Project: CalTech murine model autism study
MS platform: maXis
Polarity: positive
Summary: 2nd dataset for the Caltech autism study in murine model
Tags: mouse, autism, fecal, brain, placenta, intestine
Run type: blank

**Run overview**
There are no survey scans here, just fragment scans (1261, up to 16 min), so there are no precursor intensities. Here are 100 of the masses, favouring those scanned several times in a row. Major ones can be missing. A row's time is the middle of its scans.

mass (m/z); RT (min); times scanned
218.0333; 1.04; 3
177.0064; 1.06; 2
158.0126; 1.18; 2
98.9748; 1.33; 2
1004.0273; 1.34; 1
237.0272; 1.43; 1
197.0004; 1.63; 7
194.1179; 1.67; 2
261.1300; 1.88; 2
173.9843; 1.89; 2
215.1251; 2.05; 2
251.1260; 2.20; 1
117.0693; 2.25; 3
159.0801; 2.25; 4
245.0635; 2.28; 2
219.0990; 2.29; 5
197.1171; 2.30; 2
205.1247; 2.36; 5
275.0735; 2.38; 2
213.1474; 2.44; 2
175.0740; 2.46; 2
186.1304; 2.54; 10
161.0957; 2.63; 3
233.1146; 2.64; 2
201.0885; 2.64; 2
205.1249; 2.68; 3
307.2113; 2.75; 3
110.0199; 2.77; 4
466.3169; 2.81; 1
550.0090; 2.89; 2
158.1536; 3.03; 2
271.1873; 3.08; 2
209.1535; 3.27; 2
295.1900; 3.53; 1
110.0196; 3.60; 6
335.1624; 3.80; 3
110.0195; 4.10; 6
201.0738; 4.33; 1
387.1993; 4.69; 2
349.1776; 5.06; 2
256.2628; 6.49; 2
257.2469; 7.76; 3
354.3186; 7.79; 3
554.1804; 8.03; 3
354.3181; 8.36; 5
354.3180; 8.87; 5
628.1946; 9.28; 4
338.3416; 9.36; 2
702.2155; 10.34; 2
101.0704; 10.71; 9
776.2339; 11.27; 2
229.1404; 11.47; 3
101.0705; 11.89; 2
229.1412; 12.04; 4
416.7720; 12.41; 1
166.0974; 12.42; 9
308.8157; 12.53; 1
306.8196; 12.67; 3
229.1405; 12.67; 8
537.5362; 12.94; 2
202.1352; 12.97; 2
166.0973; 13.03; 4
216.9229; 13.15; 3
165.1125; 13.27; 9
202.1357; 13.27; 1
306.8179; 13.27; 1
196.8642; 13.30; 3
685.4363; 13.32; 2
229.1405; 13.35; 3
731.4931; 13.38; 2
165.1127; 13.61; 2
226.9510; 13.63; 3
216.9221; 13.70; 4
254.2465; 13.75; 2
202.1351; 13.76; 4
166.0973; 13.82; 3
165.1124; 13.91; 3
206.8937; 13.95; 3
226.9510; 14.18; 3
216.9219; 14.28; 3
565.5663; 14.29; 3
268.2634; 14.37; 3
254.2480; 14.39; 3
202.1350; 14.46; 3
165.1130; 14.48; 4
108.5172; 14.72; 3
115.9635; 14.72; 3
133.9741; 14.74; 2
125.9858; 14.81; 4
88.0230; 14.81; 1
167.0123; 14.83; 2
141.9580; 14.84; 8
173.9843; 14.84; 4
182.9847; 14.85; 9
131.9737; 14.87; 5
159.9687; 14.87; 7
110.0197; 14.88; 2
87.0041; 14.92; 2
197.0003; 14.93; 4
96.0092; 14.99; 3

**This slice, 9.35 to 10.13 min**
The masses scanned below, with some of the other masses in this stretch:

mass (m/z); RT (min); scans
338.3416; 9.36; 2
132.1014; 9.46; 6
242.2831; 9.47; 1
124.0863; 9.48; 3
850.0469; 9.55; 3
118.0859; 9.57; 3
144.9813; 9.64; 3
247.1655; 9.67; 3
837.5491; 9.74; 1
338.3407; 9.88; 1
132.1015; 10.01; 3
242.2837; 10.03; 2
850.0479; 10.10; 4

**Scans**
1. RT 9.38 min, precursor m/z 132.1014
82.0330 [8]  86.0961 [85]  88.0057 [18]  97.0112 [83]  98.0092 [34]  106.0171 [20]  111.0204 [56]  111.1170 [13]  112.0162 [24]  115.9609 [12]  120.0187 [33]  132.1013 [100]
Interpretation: Tentatively Leucine, CC(C)CC(N)C(=O)O or a related isomer (C6H13NO2, [M+H]+). Much of the strong signal is not assigned to this ion.

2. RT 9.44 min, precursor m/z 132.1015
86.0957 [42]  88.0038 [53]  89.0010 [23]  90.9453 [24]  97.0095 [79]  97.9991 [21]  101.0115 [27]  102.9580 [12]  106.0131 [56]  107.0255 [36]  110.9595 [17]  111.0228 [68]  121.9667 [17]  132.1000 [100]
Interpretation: Precursor loses CH2O2 to 86.0957. No formula scored well. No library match.

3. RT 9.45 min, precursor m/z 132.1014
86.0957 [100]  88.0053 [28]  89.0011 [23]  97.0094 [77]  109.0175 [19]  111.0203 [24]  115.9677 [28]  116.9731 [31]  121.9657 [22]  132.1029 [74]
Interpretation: The ion is C6H14NO2+. A better scan would help confirm this. Much of the strong signal is not assigned to this ion.

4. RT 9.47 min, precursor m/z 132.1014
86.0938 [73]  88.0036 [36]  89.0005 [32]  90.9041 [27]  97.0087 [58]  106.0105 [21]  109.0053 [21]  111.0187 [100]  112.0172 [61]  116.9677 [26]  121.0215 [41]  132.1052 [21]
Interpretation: The ion is C6H14NO2+. Much of the strong signal is not assigned to this ion.

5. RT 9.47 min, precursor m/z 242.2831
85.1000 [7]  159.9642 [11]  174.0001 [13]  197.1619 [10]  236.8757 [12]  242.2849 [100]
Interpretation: Ion formula probably C16H36N+. A better scan would help confirm this.

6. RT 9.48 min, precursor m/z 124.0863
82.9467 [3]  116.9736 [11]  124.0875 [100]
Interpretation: Ion formula probably C6H10N3+. A better scan would help confirm this.

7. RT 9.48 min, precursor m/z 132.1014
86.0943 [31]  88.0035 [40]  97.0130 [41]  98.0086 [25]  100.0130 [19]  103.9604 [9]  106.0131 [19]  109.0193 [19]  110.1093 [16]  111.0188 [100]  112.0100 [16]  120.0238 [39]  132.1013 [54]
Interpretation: The ion is C6H14NO2+. Much of the strong signal is not assigned to this ion.

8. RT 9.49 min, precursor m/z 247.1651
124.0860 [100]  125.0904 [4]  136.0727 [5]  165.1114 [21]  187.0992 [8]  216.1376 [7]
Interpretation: Ion formula probably C12H19N6+. A better scan would help confirm this. (p = 0.63).
Peak formulas, by exact mass: m/z 124.0860 C6H10N3+

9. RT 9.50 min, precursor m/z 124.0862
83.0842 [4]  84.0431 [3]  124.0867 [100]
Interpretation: Ion formula probably C6H10N3+. A better scan would help confirm this.

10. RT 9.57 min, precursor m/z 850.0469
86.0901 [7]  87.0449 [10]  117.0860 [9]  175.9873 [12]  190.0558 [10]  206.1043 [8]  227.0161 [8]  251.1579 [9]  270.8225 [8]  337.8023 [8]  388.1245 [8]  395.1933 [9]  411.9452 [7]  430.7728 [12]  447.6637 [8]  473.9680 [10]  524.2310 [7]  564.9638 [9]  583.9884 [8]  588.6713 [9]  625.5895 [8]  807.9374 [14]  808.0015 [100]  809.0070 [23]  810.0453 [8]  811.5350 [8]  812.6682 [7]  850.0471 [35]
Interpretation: Precursor loses C3H6 to 808.0015. No formula scored well. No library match.

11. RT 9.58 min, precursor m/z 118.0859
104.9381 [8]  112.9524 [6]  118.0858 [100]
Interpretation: Ion formula probably C5H12NO2+. A better scan would help confirm this.

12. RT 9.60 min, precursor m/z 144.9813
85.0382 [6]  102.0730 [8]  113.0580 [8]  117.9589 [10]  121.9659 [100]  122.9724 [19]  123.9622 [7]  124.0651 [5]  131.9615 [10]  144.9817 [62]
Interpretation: Likely inorganic or metal-containing ion. (p = 0.80)

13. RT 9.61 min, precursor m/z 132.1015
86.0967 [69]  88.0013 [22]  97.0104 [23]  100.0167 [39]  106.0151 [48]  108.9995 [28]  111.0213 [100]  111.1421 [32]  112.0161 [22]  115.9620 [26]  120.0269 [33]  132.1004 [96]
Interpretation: Likely formula C6H13NO2 ([M+H]+, ion C6H14NO2+). Much of the strong signal is not assigned to this ion.

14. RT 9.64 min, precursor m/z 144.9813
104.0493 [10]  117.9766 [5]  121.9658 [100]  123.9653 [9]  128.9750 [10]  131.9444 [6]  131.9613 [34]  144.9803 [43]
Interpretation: Likely inorganic or metal-containing ion. (p = 0.80)

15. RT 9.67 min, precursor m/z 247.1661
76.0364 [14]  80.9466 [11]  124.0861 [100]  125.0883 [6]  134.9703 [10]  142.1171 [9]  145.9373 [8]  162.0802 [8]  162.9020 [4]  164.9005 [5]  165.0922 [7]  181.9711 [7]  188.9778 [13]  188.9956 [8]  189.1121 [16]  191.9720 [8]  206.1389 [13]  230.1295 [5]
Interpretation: Ion formula probably C12H19N6+. A better scan would help confirm this. (p = 0.68).
Peak formulas, by exact mass: m/z 206.1389 C10H16N5+ loss of C2H3N; m/z 189.1121 C10H13N4+ loss of C2H6N2; m/z 124.0861 C6H10N3+

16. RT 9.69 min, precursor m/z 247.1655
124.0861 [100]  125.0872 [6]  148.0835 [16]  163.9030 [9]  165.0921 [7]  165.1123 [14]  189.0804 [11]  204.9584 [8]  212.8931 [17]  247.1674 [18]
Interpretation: Ion formula probably C12H19N6+. A better scan would help confirm this. (p = 0.73).
Peak formulas, by exact mass: m/z 247.1674 C12H19N6+ precursor; m/z 165.1123 C8H13N4+ loss of C4H6N2; m/z 124.0861 C6H10N3+

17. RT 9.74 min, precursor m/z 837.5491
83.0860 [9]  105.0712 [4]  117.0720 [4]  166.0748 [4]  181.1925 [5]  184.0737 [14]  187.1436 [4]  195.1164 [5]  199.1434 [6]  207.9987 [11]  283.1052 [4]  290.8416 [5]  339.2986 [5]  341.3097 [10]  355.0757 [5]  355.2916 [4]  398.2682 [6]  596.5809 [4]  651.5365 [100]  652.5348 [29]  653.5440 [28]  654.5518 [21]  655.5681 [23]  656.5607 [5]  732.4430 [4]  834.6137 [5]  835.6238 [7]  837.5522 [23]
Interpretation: Ion formula probably C46H79NO10P+. What was isolated is the M+1 isotope of that ion.

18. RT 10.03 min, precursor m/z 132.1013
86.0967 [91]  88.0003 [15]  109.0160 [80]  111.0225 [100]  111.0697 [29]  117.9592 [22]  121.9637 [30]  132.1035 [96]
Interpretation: Precursor loses CH2O2 to 86.0967. No formula scored well. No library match.

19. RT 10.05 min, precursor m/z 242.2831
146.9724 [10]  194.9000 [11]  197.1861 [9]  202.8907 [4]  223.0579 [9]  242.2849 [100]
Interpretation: Ion formula probably C16H36N+. A better scan would help confirm this.

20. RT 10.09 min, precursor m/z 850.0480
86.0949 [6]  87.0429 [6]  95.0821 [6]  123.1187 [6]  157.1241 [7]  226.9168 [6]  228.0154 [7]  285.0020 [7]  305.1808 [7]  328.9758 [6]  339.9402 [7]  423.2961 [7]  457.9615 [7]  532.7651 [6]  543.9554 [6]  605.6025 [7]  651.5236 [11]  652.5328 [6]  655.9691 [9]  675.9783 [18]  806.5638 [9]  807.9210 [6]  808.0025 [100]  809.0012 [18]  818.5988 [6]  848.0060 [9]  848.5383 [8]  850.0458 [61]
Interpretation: Precursor loses C3H6 to 808.0025. No formula scored well. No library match.

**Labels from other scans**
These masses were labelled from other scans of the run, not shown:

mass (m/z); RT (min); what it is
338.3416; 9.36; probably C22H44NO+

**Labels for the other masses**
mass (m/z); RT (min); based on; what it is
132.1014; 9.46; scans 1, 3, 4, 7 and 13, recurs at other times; tentatively Leucine or an isomer, C6H13NO2 [M+H]+ (the spectrum may be mixed) (perhaps background, or a peak's tail)
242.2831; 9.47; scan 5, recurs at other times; tentatively C16H36N+ (perhaps background, or a peak's tail)
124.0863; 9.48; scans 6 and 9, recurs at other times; tentatively C6H10N3+ (perhaps background, or a peak's tail)
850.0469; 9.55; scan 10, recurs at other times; unknown (perhaps background, or a peak's tail)
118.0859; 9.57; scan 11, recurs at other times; tentatively C5H12NO2+ (perhaps background, or a peak's tail)
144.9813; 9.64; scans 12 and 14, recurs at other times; probably an inorganic or metal-containing ion (perhaps background, or a peak's tail)
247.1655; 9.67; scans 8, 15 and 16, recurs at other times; tentatively C12H19N6+ (perhaps background, or a peak's tail)
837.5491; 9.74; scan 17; perhaps an isotope peak of C46H79NO10P+
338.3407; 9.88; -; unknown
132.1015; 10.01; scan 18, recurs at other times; unknown (perhaps background, or a peak's tail)
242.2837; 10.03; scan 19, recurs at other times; tentatively C16H36N+ (perhaps background, or a peak's tail)
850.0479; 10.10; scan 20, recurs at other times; unknown (perhaps background, or a peak's tail)